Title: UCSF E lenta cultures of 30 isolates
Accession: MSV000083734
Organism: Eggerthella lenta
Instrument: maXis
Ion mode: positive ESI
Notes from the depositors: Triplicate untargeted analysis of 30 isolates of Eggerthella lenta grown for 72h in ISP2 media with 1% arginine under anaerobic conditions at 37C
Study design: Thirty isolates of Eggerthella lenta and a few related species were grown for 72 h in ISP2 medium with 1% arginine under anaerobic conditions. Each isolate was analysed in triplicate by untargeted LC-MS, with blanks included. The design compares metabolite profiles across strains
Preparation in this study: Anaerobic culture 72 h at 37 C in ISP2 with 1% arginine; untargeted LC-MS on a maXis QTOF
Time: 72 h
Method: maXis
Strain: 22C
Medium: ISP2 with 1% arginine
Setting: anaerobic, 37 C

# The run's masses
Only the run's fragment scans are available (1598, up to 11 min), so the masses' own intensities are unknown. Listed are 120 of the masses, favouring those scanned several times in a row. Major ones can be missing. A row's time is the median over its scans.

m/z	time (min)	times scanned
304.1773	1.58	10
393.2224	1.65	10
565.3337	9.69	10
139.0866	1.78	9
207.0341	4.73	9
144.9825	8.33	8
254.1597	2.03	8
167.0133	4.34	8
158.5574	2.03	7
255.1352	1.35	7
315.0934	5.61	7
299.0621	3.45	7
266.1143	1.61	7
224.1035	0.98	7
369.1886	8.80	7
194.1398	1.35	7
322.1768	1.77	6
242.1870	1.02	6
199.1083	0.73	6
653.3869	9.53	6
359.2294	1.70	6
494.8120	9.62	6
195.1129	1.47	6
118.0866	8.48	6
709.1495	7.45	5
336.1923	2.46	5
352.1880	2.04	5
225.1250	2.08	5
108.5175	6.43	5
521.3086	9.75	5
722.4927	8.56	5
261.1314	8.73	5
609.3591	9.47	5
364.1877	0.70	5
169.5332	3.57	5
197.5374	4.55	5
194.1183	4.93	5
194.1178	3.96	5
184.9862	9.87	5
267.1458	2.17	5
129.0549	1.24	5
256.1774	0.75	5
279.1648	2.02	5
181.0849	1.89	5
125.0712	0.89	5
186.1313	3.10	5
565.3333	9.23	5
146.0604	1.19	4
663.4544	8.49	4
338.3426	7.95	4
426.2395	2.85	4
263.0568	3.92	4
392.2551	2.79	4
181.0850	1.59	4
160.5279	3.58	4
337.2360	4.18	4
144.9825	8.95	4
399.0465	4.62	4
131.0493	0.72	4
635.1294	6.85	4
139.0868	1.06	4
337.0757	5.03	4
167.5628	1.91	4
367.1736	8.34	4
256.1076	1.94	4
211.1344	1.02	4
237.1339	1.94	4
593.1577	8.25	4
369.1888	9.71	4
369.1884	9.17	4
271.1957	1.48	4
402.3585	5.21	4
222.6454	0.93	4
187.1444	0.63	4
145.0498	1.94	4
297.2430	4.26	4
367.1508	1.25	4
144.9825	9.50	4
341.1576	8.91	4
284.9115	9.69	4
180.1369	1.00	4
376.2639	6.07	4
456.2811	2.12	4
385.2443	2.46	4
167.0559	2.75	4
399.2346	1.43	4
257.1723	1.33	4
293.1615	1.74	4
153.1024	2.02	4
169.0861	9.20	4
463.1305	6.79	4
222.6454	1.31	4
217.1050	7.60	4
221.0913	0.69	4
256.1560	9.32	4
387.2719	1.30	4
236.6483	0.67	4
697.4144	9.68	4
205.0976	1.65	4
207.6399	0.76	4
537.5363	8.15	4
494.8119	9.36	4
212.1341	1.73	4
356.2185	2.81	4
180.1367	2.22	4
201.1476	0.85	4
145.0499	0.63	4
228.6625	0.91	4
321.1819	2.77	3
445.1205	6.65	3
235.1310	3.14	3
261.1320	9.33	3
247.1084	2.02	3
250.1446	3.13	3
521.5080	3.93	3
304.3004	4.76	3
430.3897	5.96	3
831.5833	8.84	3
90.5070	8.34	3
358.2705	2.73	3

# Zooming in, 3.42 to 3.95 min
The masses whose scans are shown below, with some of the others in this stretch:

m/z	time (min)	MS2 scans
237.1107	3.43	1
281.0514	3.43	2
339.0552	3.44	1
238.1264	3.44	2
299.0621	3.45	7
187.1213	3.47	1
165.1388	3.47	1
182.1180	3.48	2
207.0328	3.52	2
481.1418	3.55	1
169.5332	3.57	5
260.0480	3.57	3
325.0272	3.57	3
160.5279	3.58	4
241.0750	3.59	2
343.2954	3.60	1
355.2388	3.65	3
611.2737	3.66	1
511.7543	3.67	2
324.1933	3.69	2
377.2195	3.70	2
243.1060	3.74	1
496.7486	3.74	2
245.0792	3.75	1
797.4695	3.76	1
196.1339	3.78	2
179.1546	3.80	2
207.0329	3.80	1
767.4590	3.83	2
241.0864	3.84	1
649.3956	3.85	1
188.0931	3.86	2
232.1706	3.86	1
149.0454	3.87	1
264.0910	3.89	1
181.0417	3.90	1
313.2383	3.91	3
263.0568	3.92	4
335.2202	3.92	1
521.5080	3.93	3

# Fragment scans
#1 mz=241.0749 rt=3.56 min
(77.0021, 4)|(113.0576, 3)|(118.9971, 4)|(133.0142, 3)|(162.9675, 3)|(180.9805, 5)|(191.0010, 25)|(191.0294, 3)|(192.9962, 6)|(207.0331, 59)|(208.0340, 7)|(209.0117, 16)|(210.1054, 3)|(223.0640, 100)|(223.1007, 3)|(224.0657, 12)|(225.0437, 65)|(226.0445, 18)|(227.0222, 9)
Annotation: Likely siloxane background ion. Confidence 0.95.

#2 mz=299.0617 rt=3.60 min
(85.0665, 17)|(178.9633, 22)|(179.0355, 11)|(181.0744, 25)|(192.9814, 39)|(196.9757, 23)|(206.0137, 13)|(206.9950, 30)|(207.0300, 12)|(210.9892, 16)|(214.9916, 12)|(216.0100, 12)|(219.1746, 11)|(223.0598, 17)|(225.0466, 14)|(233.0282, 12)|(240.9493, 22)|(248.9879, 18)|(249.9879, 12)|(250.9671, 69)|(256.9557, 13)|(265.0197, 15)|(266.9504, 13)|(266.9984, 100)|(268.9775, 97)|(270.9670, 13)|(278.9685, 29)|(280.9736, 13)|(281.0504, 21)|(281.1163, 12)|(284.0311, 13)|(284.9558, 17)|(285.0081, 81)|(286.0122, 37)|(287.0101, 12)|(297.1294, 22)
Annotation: Losses from the precursor: H2O to 281.0504.

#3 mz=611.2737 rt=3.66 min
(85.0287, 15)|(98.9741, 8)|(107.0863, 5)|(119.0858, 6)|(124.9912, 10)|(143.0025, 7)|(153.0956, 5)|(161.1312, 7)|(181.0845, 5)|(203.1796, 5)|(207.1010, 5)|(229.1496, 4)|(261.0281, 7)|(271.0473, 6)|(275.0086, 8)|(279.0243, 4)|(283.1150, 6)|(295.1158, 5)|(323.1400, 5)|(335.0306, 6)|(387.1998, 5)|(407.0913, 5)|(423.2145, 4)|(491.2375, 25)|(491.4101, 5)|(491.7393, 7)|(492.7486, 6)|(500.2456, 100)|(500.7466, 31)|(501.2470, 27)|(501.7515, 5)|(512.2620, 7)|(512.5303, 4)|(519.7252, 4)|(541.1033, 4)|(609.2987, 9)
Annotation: Low-mass fragments fit 119.0858 C9H11+, 107.0863 C8H11+, 85.0287 C4H5O2+.

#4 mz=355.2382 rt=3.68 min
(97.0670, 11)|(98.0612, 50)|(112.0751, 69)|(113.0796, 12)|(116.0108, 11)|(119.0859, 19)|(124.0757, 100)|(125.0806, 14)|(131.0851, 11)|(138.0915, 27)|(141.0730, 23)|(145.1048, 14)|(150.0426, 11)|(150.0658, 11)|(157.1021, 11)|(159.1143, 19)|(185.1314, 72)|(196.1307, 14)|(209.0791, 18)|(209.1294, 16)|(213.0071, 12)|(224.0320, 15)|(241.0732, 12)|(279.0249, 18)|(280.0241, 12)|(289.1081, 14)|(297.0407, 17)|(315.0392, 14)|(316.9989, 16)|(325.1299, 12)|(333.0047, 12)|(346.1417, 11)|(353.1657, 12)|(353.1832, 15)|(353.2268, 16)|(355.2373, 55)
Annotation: Ion formula probably C22H31N2O2+. This scan alone may not settle the call.

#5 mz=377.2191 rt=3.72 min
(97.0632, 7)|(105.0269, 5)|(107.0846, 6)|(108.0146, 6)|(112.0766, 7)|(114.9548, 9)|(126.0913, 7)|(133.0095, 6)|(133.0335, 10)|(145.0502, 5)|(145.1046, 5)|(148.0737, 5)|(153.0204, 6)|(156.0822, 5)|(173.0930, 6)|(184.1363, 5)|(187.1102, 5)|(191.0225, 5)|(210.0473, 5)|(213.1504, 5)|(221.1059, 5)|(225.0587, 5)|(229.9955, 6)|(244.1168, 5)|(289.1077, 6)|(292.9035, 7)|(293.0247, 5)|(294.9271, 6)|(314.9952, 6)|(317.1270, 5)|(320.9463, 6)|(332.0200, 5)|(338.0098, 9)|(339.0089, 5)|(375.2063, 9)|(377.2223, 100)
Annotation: Ion formula probably C22H30N2NaO2+. Another ion of the same compound would help confirm this.

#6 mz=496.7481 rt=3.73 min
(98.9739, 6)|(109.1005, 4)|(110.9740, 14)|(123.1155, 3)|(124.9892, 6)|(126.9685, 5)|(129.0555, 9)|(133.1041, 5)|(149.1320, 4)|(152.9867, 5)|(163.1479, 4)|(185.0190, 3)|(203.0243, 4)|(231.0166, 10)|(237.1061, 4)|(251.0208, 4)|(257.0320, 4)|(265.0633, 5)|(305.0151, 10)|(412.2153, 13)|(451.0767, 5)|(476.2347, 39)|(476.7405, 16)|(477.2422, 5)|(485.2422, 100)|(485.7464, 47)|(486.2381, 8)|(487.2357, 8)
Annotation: Losses from the precursor: HF to 476.7405. Low-mass fragments fit 129.0555 C6H9O3+.

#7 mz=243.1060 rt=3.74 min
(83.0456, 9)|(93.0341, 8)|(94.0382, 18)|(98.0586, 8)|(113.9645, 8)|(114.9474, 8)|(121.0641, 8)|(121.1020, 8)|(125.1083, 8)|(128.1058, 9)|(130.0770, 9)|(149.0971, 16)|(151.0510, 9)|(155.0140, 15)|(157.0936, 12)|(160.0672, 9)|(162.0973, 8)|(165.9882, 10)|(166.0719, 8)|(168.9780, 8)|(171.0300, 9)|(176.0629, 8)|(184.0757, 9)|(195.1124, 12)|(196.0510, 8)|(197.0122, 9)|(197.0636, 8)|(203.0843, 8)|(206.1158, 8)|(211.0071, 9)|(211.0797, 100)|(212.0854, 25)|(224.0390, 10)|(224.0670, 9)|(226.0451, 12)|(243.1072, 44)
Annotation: Likely formula C12H18O3S ([M+H]+, ion C12H19O3S+). This scan alone may not settle the call. Confidence 0.86.
Peak assignments:
- 93.0341 C6H5O+ (loss of C6H14O2S)
- 121.0641 C8H9O+ (loss of C4H10O2S)
- 121.1020 C9H13+ (loss of C3H6O3S)
- 149.0971 C10H13O+ (loss of C2H6O2S)
- 197.0636 C10H13O2S+ (loss of C2H6O)
- 211.0797 C11H15O2S+ (loss of CH4O)
- 243.1072 C12H19O3S+ (precursor)

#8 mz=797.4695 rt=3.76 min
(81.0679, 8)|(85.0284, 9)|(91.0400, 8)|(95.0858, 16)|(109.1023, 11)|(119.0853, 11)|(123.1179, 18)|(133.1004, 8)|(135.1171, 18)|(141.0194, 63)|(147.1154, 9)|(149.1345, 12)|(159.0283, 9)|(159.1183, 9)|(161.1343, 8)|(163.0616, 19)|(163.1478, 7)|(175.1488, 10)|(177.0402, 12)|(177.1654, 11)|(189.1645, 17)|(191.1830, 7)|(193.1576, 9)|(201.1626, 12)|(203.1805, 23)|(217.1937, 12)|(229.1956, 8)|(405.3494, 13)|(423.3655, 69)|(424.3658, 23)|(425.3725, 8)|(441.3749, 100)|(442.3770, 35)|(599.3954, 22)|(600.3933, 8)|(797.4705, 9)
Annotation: Tentatively Soyasaponin III, CC1(C)CC(O)C2(C)CCC3(C)C(=CCC4C5(C)CCC(OC6OC(C(=O)O)C(O)C(O)C6OC6OC(CO)C(O)C(O)C6O)C(C)(CO)C5CCC43C)C2C1 or a related isomer (C42H68O14, [M+H]+). Confidence 0.66. Class: Prenol lipids.
Peak assignments:
- 85.0284 C4H5O2+
- 91.0400 C3H7O3+
- 95.0858 C7H11+
- 109.1023 C8H13+
- 119.0853 C9H11+
- 123.1179 C9H15+
- 135.1171 C10H15+
- 141.0194 C6H5O4+
- 159.0283 C6H7O5+
- 163.1478 C12H19+
- 175.1488 C13H19+
- 177.0402 C6H9O6+
- 189.1645 C14H21+
- 203.1805 C15H23+
- 229.1956 C17H25+
- 423.3655 C30H47O+
- 441.3749 C30H49O2+
- 599.3954 C36H55O7+ (loss of C6H14O7)
- 797.4705 C42H69O14+ (precursor)

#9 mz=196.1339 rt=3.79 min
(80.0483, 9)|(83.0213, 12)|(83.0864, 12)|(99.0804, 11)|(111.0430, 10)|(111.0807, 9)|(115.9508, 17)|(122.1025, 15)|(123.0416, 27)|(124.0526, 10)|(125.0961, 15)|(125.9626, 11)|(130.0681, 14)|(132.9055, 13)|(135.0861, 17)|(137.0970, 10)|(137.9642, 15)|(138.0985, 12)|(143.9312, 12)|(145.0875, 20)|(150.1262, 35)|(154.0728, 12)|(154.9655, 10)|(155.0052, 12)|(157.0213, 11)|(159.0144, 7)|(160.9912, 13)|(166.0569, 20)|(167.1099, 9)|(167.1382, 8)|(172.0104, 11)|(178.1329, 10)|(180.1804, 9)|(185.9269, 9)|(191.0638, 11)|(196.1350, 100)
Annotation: Ion formula probably C11H18NO2+.

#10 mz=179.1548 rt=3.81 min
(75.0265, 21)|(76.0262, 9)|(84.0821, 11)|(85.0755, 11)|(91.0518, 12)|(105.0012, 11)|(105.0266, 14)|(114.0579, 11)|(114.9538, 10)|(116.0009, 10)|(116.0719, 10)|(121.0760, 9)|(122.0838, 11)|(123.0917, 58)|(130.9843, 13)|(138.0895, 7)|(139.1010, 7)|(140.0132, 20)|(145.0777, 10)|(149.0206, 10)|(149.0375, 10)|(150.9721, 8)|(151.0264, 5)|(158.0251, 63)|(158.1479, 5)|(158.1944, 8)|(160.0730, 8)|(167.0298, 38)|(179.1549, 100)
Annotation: Ion formula probably C11H19N2+.

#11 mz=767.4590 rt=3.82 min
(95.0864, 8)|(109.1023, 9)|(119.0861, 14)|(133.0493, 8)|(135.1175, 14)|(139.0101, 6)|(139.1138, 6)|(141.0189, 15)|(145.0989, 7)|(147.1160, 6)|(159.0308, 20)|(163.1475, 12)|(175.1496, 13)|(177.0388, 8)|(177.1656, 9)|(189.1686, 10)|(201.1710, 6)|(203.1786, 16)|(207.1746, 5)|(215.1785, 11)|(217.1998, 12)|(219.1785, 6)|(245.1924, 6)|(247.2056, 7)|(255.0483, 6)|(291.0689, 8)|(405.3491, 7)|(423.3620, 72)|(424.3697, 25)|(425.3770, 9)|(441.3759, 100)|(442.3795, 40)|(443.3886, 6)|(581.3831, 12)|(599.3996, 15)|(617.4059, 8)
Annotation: Likely Soyasaponin IV, CC1(C)CC(O)C2(C)CCC3(C)C(=CCC4C5(C)CCC(OC6OC(C(=O)O)C(O)C(O)C6OC6OCC(O)C(O)C6O)C(C)(CO)C5CCC43C)C2C1 or a close isomer (C41H66O13, [M+H]+). Confidence 0.82.
Peak assignments:
- 95.0864 C7H11+
- 109.1023 C8H13+
- 119.0861 C9H11+
- 133.0493 C5H9O4+
- 135.1175 C10H15+
- 141.0189 C6H5O4+
- 163.1475 C12H19+
- 177.0388 C6H9O6+
- 203.1786 C15H23+
- 207.1746 C14H23O+
- 215.1785 C16H23+
- 247.2056 C17H27O+
- 423.3620 C30H47O+
- 424.3697 C30H48O+•
- 425.3770 C30H49O+
- 441.3759 C30H49O2+
- 443.3886 C30H51O2+
- 599.3996 C29H59O12+ (loss of C12H8O)
- 617.4059 C36H57O8+ (loss of C5H10O5)
Chance of each structure for C41H66O13 [M+H]+:
- Soyasaponin IV, CC1(C)CC(O)C2(C)CCC3(C)C(=CCC4C5(C)CCC(OC6OC(C(=O)O)C(O)C(O)C6OC6OCC(O)C(O)C6O)C(C)(CO)C5CCC43C)C2C1, p=0.30
- CC1(C)CC(O)C2(C)CCC3(C)C(=CCC4C5(C)CCC(OC6OC(C(=O)O)C(O)C(O)C6OC6OC(CO)C(O)C6O)C(C)(CO)C5CCC43C)C2C1, p=0.05
- none of these, p=0.65

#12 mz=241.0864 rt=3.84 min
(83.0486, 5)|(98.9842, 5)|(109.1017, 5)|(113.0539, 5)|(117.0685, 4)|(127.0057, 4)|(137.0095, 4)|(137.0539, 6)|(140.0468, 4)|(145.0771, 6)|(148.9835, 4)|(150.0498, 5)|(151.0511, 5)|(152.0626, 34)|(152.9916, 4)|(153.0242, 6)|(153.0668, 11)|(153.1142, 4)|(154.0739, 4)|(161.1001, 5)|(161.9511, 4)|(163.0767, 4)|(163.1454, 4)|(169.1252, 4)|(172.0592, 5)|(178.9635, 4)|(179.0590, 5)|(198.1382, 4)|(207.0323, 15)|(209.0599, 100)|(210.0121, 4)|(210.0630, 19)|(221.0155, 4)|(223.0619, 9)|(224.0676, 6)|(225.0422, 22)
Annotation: Likely formula C15H12O3 ([M+H]+, ion C15H13O3+). Confidence 0.89.
Peak assignments:
- 83.0486 C5H7O+ (loss of C10H6O2)
- 152.0626 C12H8+•
- 209.0599 C14H9O2+ (loss of CH4O)
Chance of each structure for C15H12O3 [M+H]+:
- Methyl 2-benzoylbenzoate, COC(=O)c1ccccc1C(=O)c1ccccc1, p=0.31
- methyl 2-(4-formylphenyl)benzoate, COC(=O)c1ccccc1-c1ccc(C=O)cc1, p=0.03
- none of these, p=0.66

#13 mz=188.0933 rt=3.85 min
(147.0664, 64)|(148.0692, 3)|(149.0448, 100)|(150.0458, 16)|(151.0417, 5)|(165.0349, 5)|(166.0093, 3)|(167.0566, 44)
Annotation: Likely siloxane background ion. Confidence 0.95.

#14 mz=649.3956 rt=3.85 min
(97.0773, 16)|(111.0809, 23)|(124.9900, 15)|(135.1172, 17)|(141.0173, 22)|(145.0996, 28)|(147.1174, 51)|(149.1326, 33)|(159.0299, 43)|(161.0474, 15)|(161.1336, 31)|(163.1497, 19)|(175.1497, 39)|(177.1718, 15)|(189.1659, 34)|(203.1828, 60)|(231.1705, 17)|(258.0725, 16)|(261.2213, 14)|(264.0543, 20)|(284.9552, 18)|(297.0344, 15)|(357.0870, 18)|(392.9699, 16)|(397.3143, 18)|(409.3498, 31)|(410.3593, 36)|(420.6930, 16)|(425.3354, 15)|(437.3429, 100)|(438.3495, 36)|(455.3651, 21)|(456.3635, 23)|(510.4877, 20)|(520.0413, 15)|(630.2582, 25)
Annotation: Ion formula C36H57O10+; adduct and structure open.

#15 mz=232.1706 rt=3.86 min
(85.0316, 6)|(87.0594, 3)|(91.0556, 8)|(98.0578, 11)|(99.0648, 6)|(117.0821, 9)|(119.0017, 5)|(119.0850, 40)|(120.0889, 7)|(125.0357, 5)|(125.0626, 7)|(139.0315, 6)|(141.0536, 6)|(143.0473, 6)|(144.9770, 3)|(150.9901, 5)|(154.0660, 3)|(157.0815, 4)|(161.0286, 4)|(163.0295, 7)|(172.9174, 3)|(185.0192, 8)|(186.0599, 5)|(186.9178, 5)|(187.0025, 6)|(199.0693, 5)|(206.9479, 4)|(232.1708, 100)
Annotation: Ion formula probably C15H22NO+.

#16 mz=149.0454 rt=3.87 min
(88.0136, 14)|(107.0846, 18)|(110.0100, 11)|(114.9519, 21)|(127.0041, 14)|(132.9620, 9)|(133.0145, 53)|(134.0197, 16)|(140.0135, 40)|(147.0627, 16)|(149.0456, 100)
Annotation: Ion formula probably C6H13S2+.

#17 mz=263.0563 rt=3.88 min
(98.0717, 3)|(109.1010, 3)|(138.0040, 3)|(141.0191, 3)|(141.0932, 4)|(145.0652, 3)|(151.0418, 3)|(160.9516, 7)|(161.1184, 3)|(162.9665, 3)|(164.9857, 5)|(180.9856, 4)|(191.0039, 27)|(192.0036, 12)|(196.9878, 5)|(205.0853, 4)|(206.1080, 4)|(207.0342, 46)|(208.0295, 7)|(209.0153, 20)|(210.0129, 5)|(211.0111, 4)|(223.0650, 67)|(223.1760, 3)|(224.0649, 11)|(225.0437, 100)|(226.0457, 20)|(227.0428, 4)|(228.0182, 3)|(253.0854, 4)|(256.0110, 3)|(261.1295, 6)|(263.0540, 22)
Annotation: Likely siloxane background ion. Confidence 0.95.

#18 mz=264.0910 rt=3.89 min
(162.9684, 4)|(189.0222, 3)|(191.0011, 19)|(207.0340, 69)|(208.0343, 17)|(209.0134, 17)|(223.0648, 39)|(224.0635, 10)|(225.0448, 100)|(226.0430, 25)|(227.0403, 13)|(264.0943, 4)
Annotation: Likely siloxane background ion. Confidence 0.95.

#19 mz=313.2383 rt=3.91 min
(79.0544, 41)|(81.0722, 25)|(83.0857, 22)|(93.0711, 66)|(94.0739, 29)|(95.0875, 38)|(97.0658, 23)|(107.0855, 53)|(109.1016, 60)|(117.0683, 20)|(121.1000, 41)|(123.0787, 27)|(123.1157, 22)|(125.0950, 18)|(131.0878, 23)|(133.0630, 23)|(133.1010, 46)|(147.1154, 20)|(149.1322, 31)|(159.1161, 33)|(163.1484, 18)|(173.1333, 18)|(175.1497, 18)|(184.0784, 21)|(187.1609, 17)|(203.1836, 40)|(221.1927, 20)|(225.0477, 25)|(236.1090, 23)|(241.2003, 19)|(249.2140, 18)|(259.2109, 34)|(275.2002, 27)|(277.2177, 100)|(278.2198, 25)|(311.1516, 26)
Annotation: Losses from the precursor: 2 H2O to 277.2177. Low-mass fragments fit 163.1484 C12H19+, 149.1322 C11H17+, 109.1016 C8H13+, 107.0855 C8H11+, 97.0658 C6H9O+, 93.0711 C7H9+, 83.0857 C6H11+, 79.0544 C6H7+.

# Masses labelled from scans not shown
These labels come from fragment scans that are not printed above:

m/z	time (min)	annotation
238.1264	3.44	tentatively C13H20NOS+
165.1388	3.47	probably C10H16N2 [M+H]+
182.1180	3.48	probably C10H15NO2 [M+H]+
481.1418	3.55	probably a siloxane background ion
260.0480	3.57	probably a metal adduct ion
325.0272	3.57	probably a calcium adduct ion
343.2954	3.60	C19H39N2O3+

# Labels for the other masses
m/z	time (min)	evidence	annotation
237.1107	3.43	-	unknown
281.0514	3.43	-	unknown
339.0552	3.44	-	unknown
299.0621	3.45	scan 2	unknown
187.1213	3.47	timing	probably [M+Na]+ of the molecule that gives 165.1388 (C10H16N2)
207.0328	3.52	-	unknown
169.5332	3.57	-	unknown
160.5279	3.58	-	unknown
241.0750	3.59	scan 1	probably a siloxane background ion
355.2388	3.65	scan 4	tentatively C22H31N2O2+
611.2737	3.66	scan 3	unknown
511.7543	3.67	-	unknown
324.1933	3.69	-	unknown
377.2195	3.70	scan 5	tentatively C22H30N2NaO2+
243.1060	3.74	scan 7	probably C12H18O3S [M+H]+
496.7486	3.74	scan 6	unknown
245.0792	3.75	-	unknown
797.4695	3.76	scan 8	tentatively Soyasaponin III or an isomer, C42H68O14 [M+H]+
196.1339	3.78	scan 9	tentatively C11H18NO2+
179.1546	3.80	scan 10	tentatively C11H19N2+
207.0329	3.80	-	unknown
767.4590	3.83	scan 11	likely Soyasaponin IV or an isomer, C41H66O13 [M+H]+
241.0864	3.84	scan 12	probably C15H12O3 [M+H]+
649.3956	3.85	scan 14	probably C36H57O10+
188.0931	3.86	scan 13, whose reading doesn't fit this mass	unknown
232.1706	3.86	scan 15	tentatively C15H22NO+
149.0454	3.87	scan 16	tentatively C6H13S2+
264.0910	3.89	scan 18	probably a siloxane background ion
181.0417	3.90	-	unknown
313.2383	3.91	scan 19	unknown
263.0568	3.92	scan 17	probably a siloxane background ion
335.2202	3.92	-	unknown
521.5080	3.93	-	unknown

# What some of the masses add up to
- At 3.47 min, 2 masses probably come from one molecule, C10H16N2: 165.1388 [M+H]+ and 187.1213 [M+Na]+.